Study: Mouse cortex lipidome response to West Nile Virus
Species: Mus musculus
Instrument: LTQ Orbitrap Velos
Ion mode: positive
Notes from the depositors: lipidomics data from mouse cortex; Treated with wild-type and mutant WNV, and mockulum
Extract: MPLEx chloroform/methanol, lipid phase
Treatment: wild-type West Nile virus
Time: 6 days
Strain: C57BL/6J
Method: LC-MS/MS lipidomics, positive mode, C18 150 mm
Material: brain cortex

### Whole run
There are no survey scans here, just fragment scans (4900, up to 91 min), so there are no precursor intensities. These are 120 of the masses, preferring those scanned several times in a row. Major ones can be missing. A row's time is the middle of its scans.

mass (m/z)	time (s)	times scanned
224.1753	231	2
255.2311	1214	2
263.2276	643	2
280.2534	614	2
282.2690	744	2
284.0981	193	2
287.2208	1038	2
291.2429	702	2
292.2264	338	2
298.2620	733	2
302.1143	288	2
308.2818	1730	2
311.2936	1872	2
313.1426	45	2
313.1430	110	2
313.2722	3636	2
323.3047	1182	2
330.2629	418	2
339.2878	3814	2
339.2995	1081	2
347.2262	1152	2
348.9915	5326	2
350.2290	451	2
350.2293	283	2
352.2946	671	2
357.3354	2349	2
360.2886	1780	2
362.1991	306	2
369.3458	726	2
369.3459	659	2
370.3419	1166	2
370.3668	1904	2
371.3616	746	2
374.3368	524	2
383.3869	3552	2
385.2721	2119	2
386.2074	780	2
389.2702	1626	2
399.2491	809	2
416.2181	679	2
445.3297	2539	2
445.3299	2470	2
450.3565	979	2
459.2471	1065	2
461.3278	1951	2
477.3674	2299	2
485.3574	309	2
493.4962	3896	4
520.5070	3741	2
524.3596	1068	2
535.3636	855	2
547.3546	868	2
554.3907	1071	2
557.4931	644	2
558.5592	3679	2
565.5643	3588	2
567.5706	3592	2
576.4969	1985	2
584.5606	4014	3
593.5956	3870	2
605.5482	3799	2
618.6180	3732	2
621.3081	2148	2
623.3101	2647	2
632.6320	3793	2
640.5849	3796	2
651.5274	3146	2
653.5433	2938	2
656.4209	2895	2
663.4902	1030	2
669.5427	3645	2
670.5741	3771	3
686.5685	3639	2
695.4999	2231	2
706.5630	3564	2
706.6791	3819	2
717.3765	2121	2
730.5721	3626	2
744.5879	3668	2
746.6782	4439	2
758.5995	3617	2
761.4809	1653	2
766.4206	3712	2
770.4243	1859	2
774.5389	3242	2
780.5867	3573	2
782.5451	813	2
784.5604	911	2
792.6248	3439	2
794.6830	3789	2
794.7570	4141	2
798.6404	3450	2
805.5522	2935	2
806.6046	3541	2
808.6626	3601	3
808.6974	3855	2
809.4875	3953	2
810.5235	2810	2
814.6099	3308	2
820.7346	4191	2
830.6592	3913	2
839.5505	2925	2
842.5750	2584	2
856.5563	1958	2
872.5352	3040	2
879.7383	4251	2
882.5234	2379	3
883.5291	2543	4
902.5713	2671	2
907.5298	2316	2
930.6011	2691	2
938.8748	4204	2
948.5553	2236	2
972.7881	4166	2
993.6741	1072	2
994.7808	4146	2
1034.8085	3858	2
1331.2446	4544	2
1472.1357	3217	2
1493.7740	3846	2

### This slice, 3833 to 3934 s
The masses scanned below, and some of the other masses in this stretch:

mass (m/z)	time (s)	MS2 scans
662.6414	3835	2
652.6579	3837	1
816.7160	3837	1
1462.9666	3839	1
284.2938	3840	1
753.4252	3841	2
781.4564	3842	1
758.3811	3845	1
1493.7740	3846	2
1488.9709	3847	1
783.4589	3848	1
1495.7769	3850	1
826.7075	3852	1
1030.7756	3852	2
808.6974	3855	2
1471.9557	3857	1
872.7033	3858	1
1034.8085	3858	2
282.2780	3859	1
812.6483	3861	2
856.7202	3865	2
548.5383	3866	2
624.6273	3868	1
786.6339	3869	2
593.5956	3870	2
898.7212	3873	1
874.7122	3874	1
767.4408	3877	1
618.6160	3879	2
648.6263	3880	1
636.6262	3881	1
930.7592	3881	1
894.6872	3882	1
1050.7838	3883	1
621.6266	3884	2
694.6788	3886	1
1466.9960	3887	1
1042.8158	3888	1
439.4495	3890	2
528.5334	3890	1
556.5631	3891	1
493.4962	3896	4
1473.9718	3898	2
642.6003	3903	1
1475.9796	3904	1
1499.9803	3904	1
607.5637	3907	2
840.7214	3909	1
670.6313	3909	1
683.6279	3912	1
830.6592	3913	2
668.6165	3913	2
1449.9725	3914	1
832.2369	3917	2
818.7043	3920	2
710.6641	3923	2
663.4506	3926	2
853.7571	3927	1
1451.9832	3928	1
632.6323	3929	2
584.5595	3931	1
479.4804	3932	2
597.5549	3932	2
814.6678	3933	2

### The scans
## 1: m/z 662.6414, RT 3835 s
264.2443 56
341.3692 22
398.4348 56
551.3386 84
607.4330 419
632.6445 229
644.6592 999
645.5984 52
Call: Composition C43H84NO3+; not identified further. This scan alone may not settle the call. Much of the strong signal is not assigned to this ion.

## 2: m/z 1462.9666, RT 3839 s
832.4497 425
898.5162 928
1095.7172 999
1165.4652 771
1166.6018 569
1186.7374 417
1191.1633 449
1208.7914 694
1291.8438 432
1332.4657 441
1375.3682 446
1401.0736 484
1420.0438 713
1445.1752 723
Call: Ion formula probably C81H142NO17P2+. Much of the strong signal is not assigned to this ion.

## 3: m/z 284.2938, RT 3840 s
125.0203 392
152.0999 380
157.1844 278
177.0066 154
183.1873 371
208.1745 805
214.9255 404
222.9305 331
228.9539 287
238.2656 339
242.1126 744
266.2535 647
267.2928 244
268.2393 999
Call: Ion formula probably C18H38NO+. Much of the strong signal is not assigned to this ion.

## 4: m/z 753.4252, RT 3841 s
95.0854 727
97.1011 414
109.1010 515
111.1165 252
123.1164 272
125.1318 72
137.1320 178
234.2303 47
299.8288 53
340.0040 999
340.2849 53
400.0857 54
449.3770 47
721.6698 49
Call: Fragments with one fitting formula: 137.1320 C10H17+, 125.1318 C9H17+, 123.1164 C9H15+, 111.1165 C8H15+, 109.1010 C8H13+, 97.1011 C7H13+, 95.0854 C7H11+.

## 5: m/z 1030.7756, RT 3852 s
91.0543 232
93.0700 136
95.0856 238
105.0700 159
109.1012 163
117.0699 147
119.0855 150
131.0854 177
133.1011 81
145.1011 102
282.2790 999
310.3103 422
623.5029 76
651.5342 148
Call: Ion formula probably C61H109NO9P+. This scan alone may not settle the call. Confidence 0.65.
Assigned peaks:
- 91.0543 C7H7+
- 93.0700 C7H9+
- 95.0856 C7H11+
- 105.0700 C8H9+
- 109.1012 C8H13+
- 117.0699 C9H9+
- 119.0855 C9H11+
- 131.0854 C10H11+
- 133.1011 C10H13+
- 145.1011 C11H13+
- 282.2790 C18H36NO+
- 310.3103 C20H40NO+
Candidates for C61H108NO9P [M+H]+, with the chance of each:
- 0.06 CCC=CCC=CCC=CCCCCCCCCCC(=O)OCC(COP(=O)(O)OCCNC(=O)CCCCCCCCCCCCCCC)OC(=O)CCCCCCCCCC=CCC=CCC=CCC
- 0.03 CCC=CCC=CCC=CCC=CCC=CCC=CCCCCCCCCCCCCCCCCC(=O)OCC(COP(=O)(O)OCCNC(=O)CCCCCCCCCCCCCCC)OC(=O)CCC
- 0.03 CCC=CCC=CCC=CCCCCCCCCCC(=O)OC(COC(=O)CCCCCCC=CCC=CCC=CCCCCC)COP(=O)(O)OCCNC(=O)CCCCCCCCCCCCCCC
- 0.88 other

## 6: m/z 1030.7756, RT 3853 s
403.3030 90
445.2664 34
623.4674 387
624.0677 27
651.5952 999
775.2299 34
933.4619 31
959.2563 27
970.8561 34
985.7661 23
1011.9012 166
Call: Ion formula probably C61H109NO9P+. This scan alone may not settle the call. Confidence 0.67.
Assigned peaks:
- 623.4674 C40H63O5+
- 651.5952 C44H77NO2+•
Candidates for C61H108NO9P [M+H]+, with the chance of each:
- 0.06 CCC=CCC=CCC=CCCCCCCCCCC(=O)OCC(COP(=O)(O)OCCNC(=O)CCCCCCCCCCCCCCC)OC(=O)CCCCCCCCCC=CCC=CCC=CCC
- 0.03 CCC=CCC=CCC=CCC=CCC=CCC=CCCCCCCCCCCCCCCCCC(=O)OCC(COP(=O)(O)OCCNC(=O)CCCCCCCCCCCCCCC)OC(=O)CCC
- 0.03 CCC=CCC=CCC=CCCCCCCCCCC(=O)OC(COC(=O)CCCCCCC=CCC=CCC=CCCCCC)COP(=O)(O)OCCNC(=O)CCCCCCCCCCCCCCC
- 0.88 other

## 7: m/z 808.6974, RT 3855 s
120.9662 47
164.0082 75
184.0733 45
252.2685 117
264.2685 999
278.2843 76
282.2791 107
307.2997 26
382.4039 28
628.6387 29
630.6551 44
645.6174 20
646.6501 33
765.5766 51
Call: Likely formula C49H95NO8 ([M+H-H2O]+, ion C49H94NO7+). Confidence 0.97.
Assigned peaks:
- 252.2685 C17H34N+
- 264.2685 C18H34N+
- 278.2843 C19H36N+
- 282.2791 C18H36NO+
- 630.6551 C43H84NO+

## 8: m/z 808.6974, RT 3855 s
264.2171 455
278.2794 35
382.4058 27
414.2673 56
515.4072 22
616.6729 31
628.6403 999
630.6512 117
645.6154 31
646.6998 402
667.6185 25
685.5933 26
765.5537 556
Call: Likely formula C49H95NO8 ([M+H-H2O]+, ion C49H94NO7+). This scan alone may not settle the call. Confidence 0.90.
Assigned peaks:
- 264.2171 C13H30NO4+
- 628.6403 C43H82NO+
- 630.6512 C43H84NO+

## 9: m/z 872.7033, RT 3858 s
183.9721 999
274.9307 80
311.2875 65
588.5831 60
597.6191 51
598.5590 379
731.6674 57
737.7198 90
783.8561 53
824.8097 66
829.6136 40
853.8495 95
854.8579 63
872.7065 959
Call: Ion formula probably C50H99NO8P+. This scan alone may not settle the call.

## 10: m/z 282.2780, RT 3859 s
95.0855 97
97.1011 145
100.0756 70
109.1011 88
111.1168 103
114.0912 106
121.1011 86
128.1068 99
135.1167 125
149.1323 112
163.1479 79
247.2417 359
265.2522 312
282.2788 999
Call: A weak lead: FA 18:1 amide, C18H35NO, [M+H]+. Confidence 0.50.
Assigned peaks:
- 95.0855 C7H11+
- 97.1011 C7H13+
- 100.0756 C5H10NO+
- 109.1011 C8H13+
- 111.1168 C8H15+
- 114.0912 C6H12NO+
- 121.1011 C9H13+
- 128.1068 C7H14NO+
- 135.1167 C10H15+
- 149.1323 C11H17+
- 247.2417 C18H31+ (H2O + NH3 lost)
- 265.2522 C18H33O+ (NH3 lost)
- 282.2788 C18H36NO+ (precursor)

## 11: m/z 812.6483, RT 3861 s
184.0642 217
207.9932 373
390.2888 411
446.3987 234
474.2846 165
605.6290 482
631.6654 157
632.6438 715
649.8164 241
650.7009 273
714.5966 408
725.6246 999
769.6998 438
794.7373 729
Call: Composition C47H91NO7P+; not identified further. This scan alone may not settle the call.

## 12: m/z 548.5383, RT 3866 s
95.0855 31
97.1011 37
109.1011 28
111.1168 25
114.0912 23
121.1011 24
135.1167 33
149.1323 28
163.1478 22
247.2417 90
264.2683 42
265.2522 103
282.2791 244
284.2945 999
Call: Composition C36H70NO2+; not identified further. Confidence 1.00.
Assigned peaks:
- 247.2417 C18H31+
- 264.2683 C18H34N+
- 265.2522 C18H33O+
- 282.2791 C18H36NO+
- 284.2945 C18H38NO+

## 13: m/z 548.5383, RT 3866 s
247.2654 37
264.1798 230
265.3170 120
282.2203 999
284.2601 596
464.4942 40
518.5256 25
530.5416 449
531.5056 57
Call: Composition C36H70NO2+; not identified further. This scan alone may not settle the call.

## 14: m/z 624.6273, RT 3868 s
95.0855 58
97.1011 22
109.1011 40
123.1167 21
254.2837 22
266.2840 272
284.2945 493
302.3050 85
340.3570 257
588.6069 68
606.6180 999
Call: Likely formula C40H81NO3 ([M+H]+, ion C40H82NO3+). Confidence 1.00.
Assigned peaks:
- 95.0855 C7H11+
- 266.2840 C18H36N+
- 284.2945 C18H38NO+
- 302.3050 C18H40NO2+
- 340.3570 C22H46NO+
- 588.6069 C40H78NO+ (2 H2O lost)
- 606.6180 C40H80NO2+ (H2O lost)

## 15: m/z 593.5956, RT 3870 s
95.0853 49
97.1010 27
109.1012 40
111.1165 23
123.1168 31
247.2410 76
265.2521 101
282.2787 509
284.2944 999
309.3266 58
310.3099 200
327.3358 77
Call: Likely formula C38H76N2O2 ([M+H]+, ion C38H77N2O2+). Confidence 0.99.
Assigned peaks:
- 95.0853 C7H11+
- 109.1012 C8H13+
- 247.2410 C18H31+
- 265.2521 C18H33O+
- 282.2787 C18H36NO+
- 284.2944 C18H38NO+
- 309.3266 C20H41N2+
- 310.3099 C20H40NO+
- 327.3358 C20H43N2O+
Candidates for C38H76N2O2 [M+H]+, with the chance of each:
- 0.38 N-[1-(octadecanoylamino)ethyl]octadecanamide, CCCCCCCCCCCCCCCCCC(=O)NC(C)NC(=O)CCCCCCCCCCCCCCCCC
- 0.62 other

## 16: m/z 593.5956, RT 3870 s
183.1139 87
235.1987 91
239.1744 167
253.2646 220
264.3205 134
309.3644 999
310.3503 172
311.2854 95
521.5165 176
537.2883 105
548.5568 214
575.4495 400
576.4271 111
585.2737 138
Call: Composition C38H77N2O2+; not identified further. This scan alone may not settle the call.

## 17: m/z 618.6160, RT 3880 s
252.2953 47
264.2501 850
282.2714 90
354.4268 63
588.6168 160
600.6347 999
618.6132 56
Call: Likely inorganic or metal-containing ion. Confidence 0.80.

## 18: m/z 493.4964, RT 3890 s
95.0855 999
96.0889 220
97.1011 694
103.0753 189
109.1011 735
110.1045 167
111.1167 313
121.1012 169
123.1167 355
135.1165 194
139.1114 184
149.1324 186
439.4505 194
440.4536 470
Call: Ion formula probably C33H65O2+. Another ion of the same compound would help confirm this. Confidence 0.71.
Assigned peaks:
- 95.0855 C7H11+
- 97.1011 C7H13+
- 103.0753 C5H11O2+
- 109.1011 C8H13+
- 111.1167 C8H15+
- 121.1012 C9H13+
- 123.1167 C9H15+
- 135.1165 C10H15+
- 139.1114 C9H15O+
- 149.1324 C11H17+
- 439.4505 C29H59O2+ (C4H6 lost)

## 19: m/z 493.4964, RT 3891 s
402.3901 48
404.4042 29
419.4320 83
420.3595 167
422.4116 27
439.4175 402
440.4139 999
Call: Ion formula probably C33H65O2+. Another ion of the same compound would help confirm this. Much of the strong signal is not assigned to this ion.

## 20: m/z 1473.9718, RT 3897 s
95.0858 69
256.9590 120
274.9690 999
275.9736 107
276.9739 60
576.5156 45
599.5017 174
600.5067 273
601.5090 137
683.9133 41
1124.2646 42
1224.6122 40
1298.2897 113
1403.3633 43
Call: A weak lead: CL 72:7, C81H144O17P2, [M+Na]+. This scan alone may not settle the call. Confidence 0.54.
Assigned peaks:
- 95.0858 C7H11+
- 256.9590 C3H8NaO8P2+
- 274.9690 C3H10NaO9P2+

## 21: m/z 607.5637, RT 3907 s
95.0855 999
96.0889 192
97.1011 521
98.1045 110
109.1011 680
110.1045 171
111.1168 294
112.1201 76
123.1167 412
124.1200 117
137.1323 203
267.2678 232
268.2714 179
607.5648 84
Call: Composition C39H75O4+; not identified further. Confidence 1.00.
Assigned peaks:
- 95.0855 C7H11+
- 97.1011 C7H13+
- 109.1011 C8H13+
- 111.1168 C8H15+
- 123.1167 C9H15+
- 137.1323 C10H17+
- 267.2678 C18H35O+
- 607.5648 C39H75O4+ (precursor)

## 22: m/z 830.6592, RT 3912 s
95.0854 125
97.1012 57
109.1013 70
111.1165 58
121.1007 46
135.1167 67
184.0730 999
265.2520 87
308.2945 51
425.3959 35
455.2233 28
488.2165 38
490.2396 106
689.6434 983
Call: Composition C47H93NO8P+; not identified further. Confidence 0.97.
Assigned peaks:
- 95.0854 C7H11+
- 97.1012 C7H13+
- 109.1013 C8H13+
- 111.1165 C8H15+
- 121.1007 C9H13+
- 135.1167 C10H15+
- 184.0730 C5H15NO4P+
- 265.2520 C18H33O+
- 308.2945 C20H38NO+
- 689.6434 C45H85O4+

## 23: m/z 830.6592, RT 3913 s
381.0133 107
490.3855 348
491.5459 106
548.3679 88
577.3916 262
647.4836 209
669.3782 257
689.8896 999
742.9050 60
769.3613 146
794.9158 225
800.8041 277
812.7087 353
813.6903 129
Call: Ion formula probably C47H93NO8P+.

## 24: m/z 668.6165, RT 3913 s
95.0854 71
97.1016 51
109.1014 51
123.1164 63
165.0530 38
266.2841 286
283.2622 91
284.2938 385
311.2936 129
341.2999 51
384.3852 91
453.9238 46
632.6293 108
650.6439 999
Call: Ion formula probably C41H82NO5+. This scan alone may not settle the call. Much of the strong signal is not assigned to this ion.

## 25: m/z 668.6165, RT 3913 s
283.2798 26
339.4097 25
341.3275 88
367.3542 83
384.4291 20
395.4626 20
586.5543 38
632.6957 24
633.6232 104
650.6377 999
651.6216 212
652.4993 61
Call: Ion formula probably C41H82NO5+. This scan alone may not settle the call. Much of the strong signal is not assigned to this ion.

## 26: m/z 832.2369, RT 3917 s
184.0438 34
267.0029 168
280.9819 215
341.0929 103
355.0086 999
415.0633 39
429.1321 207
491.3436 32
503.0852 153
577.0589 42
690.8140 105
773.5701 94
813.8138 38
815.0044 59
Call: Likely siloxane background ion. This scan alone may not settle the call. Confidence 0.93.

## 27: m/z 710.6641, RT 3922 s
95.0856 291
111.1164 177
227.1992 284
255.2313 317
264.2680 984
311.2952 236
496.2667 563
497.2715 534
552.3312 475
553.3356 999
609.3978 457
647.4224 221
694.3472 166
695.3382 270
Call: Ion formula probably C44H88NO5+.

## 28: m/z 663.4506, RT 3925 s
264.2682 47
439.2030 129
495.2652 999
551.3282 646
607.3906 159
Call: [M+H]+ of C42H63O4P, probably Tris(2,4-di-tert-butylphenyl)phosphate, CC(C)(C)c1ccc(OP(=O)(Oc2ccc(C(C)(C)C)cc2C(C)(C)C)Oc2ccc(C(C)(C)C)cc2C(C)(C)C)c(C(C)(C)C)c1. Confidence 0.80.
Assigned peaks:
- 439.2030 C26H32O4P+
- 495.2652 C30H40O4P+
- 551.3282 C34H48O4P+
- 607.3906 C38H56O4P+ (C4H8 lost)
Candidates for C42H63O4P [M+H]+, with the chance of each:
- 0.80 Tris(2,4-di-tert-butylphenyl)phosphate, CC(C)(C)c1ccc(OP(=O)(Oc2ccc(C(C)(C)C)cc2C(C)(C)C)Oc2ccc(C(C)(C)C)cc2C(C)(C)C)c(C(C)(C)C)c1
- 0.04 tris(3,5-ditert-butylphenyl) phosphate, CC(C)(C)c1cc(OP(=O)(Oc2cc(C(C)(C)C)cc(C(C)(C)C)c2)Oc2cc(C(C)(C)C)cc(C(C)(C)C)c2)cc(C(C)(C)C)c1
- 0.16 other

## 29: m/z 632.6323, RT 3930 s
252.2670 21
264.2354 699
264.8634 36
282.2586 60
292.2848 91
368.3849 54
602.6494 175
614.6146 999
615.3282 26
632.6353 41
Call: Composition C42H82NO2+; not identified further. This scan alone may not settle the call.

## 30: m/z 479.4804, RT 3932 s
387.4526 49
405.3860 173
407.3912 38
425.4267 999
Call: Composition C32H63O2+; not identified further. This scan alone may not settle the call. Much of the strong signal is not assigned to this ion.

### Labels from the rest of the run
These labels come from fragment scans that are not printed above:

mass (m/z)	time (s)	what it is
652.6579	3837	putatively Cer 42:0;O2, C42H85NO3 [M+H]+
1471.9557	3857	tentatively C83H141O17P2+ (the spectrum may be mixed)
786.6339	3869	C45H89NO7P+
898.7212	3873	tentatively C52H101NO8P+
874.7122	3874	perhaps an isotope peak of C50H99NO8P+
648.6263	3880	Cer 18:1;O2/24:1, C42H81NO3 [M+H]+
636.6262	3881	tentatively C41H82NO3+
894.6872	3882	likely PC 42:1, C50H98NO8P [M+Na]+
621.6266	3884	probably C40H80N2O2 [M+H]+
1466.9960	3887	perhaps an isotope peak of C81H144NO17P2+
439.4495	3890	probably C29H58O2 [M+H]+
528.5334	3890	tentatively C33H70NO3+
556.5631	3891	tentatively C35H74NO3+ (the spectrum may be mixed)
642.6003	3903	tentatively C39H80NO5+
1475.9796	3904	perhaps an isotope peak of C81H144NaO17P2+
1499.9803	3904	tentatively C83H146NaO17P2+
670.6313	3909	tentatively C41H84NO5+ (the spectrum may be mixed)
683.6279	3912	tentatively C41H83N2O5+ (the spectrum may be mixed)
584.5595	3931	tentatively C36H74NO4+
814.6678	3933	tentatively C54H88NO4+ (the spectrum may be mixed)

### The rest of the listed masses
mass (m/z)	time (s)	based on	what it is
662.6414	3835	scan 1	probably C43H84NO3+ (the spectrum may be mixed)
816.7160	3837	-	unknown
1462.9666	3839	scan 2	tentatively C81H142NO17P2+ (the spectrum may be mixed)
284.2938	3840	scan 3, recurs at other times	tentatively C18H38NO+ (the spectrum may be mixed) (perhaps background, or a peak's tail)
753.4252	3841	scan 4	unknown
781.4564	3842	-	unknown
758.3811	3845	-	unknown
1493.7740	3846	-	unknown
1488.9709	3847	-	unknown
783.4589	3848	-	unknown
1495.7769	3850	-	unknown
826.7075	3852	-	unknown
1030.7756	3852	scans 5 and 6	tentatively C61H109NO9P+
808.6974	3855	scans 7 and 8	probably C49H95NO8 [M+H-H2O]+
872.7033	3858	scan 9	tentatively C50H99NO8P+
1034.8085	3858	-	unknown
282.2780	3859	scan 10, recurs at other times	tentatively FA 18:1 amide, C18H35NO [M+H]+, usually a lab contaminant (perhaps background, or a peak's tail)
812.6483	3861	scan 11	probably C47H91NO7P+
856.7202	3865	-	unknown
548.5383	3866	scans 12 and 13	C36H70NO2+
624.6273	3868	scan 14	probably C40H81NO3 [M+H]+
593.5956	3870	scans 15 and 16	probably C38H76N2O2 [M+H]+
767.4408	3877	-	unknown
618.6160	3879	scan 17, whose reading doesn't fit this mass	unknown
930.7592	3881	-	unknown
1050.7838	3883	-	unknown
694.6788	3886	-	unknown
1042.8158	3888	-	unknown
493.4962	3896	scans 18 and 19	tentatively C33H65O2+
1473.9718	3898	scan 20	tentatively CL 72:7, C81H144O17P2 [M+Na]+
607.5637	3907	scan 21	C39H75O4+
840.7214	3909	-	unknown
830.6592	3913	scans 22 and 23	C47H93NO8P+
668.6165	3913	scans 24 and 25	tentatively C41H82NO5+ (the spectrum may be mixed)
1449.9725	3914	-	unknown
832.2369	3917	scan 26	probably a siloxane background ion
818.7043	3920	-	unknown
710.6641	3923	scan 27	tentatively C44H88NO5+
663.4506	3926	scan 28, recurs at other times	likely Tris(2,4-di-tert-butylphenyl)phosphate, C42H63O4P [M+H]+, usually a lab contaminant (perhaps background, or a peak's tail)
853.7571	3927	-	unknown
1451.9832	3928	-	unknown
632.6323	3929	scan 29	probably C42H82NO2+
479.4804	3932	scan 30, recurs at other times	probably C32H63O2+ (the spectrum may be mixed) (perhaps background, or a peak's tail)
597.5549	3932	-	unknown